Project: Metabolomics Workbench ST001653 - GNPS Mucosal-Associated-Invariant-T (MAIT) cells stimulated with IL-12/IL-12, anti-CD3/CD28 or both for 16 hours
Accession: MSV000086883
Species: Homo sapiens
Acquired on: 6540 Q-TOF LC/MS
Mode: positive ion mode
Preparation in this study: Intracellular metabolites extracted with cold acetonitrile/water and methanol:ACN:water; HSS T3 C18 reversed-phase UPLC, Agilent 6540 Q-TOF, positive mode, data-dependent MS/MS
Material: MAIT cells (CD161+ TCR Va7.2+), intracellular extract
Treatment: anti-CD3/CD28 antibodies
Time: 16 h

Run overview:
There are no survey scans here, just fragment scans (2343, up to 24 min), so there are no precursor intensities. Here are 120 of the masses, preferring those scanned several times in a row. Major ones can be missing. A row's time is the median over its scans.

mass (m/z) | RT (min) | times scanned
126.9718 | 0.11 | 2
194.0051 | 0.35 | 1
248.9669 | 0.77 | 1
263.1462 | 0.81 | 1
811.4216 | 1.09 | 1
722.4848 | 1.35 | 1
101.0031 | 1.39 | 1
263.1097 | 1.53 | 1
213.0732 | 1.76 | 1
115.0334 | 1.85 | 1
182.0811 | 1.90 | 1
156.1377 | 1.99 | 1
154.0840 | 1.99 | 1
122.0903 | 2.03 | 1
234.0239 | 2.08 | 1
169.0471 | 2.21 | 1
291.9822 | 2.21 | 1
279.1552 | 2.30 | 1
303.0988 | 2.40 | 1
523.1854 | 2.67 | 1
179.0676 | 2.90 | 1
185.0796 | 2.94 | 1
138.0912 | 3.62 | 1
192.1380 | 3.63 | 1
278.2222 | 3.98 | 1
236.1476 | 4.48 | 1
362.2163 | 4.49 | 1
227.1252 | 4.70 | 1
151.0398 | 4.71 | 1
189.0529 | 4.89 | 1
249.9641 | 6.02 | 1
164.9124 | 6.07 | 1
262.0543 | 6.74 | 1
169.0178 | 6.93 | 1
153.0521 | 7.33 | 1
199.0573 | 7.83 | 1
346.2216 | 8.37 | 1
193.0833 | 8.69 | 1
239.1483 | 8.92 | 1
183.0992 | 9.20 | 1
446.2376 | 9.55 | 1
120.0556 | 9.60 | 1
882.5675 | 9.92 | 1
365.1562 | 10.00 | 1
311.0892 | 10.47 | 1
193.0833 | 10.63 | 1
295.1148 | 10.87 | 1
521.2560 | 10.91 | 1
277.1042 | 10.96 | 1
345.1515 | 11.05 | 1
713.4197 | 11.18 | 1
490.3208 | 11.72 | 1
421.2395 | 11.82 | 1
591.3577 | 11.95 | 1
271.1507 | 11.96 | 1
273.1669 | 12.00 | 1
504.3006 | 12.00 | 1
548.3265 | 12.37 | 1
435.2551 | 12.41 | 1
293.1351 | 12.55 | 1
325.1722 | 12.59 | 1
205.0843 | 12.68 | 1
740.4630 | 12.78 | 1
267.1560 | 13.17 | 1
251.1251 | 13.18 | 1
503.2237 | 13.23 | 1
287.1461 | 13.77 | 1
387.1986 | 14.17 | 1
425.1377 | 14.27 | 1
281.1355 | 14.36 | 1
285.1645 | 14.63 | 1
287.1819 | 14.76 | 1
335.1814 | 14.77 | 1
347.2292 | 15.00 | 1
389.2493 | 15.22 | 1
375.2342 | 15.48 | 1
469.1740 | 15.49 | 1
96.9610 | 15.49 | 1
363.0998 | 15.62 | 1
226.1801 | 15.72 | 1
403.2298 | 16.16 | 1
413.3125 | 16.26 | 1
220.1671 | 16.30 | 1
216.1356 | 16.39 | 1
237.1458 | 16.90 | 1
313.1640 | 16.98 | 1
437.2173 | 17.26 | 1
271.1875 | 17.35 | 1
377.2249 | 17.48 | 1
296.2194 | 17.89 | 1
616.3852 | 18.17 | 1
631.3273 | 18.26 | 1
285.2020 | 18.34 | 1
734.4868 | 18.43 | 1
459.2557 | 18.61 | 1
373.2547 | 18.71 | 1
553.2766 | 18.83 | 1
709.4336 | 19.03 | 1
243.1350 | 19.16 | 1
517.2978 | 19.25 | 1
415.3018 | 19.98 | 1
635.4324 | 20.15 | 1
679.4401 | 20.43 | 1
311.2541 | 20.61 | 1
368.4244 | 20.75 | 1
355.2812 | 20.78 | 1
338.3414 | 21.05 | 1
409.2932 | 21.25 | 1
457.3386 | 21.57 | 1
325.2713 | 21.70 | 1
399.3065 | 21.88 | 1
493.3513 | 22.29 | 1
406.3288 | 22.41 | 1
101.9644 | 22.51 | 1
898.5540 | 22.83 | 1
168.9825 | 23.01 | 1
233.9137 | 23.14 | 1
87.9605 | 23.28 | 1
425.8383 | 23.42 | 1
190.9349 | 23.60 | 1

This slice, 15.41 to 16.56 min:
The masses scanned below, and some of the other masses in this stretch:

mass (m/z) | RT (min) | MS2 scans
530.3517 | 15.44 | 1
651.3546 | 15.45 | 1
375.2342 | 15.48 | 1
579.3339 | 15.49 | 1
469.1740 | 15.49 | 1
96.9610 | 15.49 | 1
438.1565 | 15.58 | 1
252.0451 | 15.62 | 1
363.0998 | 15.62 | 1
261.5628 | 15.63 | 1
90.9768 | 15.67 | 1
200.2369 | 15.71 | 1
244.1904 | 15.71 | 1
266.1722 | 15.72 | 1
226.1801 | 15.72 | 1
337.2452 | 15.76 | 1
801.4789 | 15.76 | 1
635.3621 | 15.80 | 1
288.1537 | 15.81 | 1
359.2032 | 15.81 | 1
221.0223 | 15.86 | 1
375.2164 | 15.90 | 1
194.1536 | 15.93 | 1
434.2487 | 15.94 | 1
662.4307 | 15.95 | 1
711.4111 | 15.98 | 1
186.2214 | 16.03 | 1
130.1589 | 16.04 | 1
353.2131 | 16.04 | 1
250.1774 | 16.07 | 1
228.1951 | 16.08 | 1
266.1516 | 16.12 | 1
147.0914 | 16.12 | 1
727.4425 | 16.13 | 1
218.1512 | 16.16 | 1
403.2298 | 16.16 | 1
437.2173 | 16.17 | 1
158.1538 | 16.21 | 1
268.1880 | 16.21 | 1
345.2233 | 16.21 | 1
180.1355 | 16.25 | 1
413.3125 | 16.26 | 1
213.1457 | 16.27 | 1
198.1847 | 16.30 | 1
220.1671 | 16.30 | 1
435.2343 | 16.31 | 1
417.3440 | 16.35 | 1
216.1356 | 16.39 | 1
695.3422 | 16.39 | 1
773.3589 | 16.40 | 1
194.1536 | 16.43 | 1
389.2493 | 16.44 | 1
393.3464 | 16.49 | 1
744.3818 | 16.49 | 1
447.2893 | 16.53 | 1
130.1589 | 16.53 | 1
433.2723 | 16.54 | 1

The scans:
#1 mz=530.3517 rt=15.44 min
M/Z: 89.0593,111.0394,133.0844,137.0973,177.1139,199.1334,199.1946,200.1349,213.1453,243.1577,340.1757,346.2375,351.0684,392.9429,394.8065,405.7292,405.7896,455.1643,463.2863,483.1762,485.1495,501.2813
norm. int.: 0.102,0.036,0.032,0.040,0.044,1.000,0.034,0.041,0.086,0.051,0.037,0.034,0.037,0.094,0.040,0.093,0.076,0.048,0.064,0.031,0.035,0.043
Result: Tentative composition C24H52NO11+. This spectrum alone may not be enough to confirm it. Estimated probability 0.56.
Assigned peaks:
89.0593 C4H9O2+
199.1334 C11H19O3+
243.1577 C13H23O4+
463.2863 C23H43O9+

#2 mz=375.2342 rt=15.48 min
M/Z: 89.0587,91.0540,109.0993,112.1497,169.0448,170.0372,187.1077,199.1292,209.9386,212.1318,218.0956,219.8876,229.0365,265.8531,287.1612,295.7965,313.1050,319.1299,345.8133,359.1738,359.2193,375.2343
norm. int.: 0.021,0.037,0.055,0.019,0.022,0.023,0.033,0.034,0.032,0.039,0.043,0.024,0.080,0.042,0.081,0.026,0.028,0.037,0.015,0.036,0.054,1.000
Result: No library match. Formula: undetermined. Low-mass fragments fit 91.0540 C7H7+, 89.0587 C4H9O2+.

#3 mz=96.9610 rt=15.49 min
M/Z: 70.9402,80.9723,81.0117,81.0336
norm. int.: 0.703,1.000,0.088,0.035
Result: Likely inorganic or metal-containing ion. Estimated probability 0.65.

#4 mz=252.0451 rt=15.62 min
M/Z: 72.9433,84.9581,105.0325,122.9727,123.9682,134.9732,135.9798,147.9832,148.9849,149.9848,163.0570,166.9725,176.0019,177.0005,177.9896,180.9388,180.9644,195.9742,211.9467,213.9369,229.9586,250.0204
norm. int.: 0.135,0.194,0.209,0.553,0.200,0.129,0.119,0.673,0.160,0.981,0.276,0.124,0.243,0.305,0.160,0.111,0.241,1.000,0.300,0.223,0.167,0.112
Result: Likely inorganic or metal-containing ion. Estimated probability 0.65.

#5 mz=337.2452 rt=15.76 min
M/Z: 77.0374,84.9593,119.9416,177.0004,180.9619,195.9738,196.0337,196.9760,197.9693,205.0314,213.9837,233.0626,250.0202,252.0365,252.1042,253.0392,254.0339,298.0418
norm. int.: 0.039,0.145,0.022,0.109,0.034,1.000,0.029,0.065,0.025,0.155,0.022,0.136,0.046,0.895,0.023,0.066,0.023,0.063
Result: Tentative composition C17H34N2NaO3+. This ion alone may not settle the call. Much of the strong signal is not assigned to this ion.

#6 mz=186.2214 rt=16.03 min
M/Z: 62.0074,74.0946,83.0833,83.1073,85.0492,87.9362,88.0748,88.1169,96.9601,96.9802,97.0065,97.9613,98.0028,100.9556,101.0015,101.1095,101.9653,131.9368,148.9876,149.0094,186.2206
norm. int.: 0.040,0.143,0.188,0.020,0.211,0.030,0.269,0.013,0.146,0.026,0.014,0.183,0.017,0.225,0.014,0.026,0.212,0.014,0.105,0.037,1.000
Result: Tentative composition C12H28N+. Much of the strong signal is not assigned to this ion.

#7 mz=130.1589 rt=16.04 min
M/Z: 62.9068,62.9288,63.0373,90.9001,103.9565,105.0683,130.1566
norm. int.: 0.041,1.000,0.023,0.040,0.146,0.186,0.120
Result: Tentative composition C8H20N+. Much of the strong signal is not assigned to this ion.

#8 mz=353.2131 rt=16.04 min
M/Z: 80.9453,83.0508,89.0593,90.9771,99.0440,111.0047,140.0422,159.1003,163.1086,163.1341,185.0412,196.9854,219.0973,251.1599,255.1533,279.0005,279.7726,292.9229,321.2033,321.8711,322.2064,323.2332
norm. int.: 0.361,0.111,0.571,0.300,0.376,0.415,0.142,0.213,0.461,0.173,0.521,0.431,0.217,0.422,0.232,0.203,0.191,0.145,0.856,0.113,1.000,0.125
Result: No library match. Formula: undetermined. Low-mass fragments fit 99.0440 C5H7O2+, 89.0593 C4H9O2+.

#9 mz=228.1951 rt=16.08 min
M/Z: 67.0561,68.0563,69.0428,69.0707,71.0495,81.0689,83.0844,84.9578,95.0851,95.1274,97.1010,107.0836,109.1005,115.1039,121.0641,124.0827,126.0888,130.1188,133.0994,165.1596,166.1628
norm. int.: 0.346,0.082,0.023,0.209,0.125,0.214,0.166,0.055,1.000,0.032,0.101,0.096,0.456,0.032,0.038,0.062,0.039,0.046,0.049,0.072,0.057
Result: C13H26NO2+; most likely C13H22O2 as [M+NH4]+. No structure assigned. This scan alone may not settle the call. Estimated probability 0.78.
Assigned peaks:
71.0495 C4H7O+
81.0689 C6H9+
83.0844 C6H11+
95.0851 C7H11+
97.1010 C7H13+
109.1005 C8H13+

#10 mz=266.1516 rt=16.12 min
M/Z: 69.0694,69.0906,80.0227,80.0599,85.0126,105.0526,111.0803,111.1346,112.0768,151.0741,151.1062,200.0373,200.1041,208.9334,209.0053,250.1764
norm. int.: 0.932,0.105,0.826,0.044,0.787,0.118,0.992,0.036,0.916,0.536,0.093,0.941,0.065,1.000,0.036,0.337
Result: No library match. Formula: undetermined. Low-mass fragments fit 111.0803 C7H11O+, 69.0694 C5H9+.

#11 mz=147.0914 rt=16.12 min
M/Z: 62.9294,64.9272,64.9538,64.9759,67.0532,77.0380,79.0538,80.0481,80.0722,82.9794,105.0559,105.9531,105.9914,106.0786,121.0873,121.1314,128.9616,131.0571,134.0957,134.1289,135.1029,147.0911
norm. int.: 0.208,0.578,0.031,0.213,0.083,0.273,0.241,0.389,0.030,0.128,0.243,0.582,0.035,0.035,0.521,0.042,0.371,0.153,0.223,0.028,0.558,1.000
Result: Tentative composition C9H11N2+. Much of the strong signal is not assigned to this ion.

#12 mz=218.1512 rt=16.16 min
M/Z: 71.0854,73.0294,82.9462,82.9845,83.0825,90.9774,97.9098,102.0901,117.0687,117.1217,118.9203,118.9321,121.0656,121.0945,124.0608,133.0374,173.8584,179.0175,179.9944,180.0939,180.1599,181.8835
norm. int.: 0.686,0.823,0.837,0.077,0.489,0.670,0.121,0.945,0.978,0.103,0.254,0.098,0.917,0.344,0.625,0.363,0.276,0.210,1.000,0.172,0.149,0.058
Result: Composition C12H21NNaO+; not identified further. This ion alone may not settle the call. Much of the strong signal is not assigned to this ion.

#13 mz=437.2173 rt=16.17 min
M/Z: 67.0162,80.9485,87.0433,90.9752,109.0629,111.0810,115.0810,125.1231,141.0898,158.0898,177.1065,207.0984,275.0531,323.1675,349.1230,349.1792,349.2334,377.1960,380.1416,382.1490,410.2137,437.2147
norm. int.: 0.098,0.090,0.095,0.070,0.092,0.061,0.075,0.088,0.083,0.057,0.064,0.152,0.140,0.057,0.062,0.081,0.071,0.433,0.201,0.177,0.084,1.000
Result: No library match. Formula: undetermined. Mass differences fit C2H4O2 to 377.1960. Low-mass fragments fit 111.0810 C7H11O+, 87.0433 C4H7O2+.

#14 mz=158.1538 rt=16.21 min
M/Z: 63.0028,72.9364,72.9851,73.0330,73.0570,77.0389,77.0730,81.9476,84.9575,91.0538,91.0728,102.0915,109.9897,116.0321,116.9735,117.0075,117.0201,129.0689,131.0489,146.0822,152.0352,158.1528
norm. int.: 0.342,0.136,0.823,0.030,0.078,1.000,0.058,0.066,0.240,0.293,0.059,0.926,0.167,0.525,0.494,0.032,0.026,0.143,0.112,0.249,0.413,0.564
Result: Tentative composition C9H20NO+. Much of the strong signal is not assigned to this ion.

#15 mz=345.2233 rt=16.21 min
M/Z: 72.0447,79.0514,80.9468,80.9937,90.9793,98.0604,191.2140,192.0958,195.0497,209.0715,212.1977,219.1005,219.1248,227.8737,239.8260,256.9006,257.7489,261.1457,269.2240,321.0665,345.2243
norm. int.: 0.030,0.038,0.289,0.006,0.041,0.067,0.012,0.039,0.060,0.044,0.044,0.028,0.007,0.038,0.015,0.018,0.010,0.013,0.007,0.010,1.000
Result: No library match. Formula: undetermined. Low-mass fragments fit 98.0604 C5H8NO+, 72.0447 C3H6NO+.

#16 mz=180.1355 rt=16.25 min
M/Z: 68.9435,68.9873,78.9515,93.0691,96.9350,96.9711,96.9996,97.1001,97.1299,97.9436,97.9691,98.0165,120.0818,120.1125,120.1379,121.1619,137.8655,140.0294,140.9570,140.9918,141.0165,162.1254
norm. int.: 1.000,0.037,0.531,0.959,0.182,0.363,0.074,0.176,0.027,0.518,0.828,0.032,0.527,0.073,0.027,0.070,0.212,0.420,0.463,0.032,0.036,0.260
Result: Tentative composition C9H19NNaO+. This ion alone may not settle the call. Much of the strong signal is not assigned to this ion.

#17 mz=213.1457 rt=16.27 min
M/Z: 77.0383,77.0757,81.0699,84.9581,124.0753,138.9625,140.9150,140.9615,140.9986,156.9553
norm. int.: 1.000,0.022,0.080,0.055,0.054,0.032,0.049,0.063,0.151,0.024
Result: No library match. Formula: undetermined.

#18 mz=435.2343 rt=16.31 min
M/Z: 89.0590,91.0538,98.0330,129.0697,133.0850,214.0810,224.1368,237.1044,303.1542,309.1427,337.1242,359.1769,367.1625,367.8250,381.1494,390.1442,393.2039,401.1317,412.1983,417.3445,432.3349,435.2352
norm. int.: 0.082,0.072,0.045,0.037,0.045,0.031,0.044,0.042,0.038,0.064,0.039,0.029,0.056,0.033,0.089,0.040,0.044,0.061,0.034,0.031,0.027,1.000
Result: Tentative composition C22H36NaO7+. This scan alone may not settle the call.

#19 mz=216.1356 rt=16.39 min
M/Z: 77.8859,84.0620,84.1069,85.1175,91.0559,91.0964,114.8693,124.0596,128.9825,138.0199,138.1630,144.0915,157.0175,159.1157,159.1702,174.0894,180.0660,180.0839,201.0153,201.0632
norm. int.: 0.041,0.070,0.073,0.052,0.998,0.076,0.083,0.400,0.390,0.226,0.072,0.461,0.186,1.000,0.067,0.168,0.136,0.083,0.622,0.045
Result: Composition C12H19NNaO+; not identified further. This ion alone may not settle the call. Much of the strong signal is not assigned to this ion.

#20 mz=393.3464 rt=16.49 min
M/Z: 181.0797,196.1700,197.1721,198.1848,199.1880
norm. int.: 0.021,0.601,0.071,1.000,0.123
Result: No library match. Tentative formulas, best first: C24H45N2O2+, score 0.71. If right, neutral C24H44N2O2, [M+H]+. If C24H45N2O2+: peaks explained: 198.1848 C12H24NO+, 196.1700 C12H22NO+.

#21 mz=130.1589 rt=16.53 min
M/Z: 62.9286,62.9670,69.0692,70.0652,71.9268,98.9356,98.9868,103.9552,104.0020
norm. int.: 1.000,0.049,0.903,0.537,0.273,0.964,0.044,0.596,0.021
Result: Composition C8H20N+; not identified further. Much of the strong signal is not assigned to this ion.

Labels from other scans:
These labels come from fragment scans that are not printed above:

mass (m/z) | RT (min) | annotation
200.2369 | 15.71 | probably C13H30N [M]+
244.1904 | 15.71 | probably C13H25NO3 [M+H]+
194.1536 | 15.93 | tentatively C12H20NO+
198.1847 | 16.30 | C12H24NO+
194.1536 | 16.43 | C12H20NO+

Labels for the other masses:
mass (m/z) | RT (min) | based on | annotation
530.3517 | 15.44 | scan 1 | tentatively C24H52NO11+
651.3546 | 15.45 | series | likely an ethoxylated polymer, in a series with steps of C2H4O
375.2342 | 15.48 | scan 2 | unknown
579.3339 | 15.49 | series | likely an ethoxylated polymer, in a series with steps of C2H4O
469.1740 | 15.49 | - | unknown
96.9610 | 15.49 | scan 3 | probably an inorganic or metal-containing ion
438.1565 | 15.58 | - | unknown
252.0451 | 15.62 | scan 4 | probably an inorganic or metal-containing ion
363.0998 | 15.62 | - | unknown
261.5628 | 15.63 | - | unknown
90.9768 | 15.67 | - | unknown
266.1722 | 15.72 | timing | probably [M+Na]+ of the molecule that gives 244.1904 (C13H25NO3)
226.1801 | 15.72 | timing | probably [M+H-H2O]+ of the molecule that gives 244.1904 (C13H25NO3)
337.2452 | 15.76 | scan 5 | tentatively C17H34N2NaO3+ (the spectrum may be mixed)
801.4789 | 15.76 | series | likely an ethoxylated polymer, in a series with steps of C2H4O
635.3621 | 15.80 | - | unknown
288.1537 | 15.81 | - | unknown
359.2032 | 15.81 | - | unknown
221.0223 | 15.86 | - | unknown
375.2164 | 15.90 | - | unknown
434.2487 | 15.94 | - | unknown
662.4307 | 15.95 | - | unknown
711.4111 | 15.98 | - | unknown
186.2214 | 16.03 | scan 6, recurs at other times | tentatively C12H28N+ (the spectrum may be mixed) (perhaps background, or a peak's tail)
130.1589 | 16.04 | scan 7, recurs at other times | tentatively C8H20N+ (the spectrum may be mixed) (perhaps background, or a peak's tail)
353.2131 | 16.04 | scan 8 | unknown
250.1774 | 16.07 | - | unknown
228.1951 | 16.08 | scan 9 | probably C13H22O2 [M+NH4]+
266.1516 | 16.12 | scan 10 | unknown
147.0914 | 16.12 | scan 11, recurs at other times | tentatively C9H11N2+ (the spectrum may be mixed) (perhaps background, or a peak's tail)
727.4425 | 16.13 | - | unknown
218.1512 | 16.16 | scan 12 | probably C12H21NNaO+ (the spectrum may be mixed)
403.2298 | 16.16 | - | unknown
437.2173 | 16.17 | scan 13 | unknown
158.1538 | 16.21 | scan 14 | tentatively C9H20NO+ (the spectrum may be mixed)
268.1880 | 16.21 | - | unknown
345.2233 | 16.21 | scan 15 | unknown
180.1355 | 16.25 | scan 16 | tentatively C9H19NNaO+ (the spectrum may be mixed)
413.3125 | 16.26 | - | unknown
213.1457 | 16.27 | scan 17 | unknown
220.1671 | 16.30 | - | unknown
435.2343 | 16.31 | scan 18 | tentatively C22H36NaO7+
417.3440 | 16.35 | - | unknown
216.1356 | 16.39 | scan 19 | probably C12H19NNaO+ (the spectrum may be mixed)
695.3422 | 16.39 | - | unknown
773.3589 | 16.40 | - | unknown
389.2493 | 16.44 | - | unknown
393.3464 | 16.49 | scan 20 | unknown
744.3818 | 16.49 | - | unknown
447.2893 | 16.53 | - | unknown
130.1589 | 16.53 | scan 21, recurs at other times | probably C8H20N+ (the spectrum may be mixed) (perhaps background, or a peak's tail)
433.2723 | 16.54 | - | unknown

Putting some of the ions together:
- At 15.71 min, 3 masses probably come from one molecule, C13H25NO3: 244.1904 [M+H]+, 266.1722 [M+Na]+ and 226.1801 [M+H-H2O]+.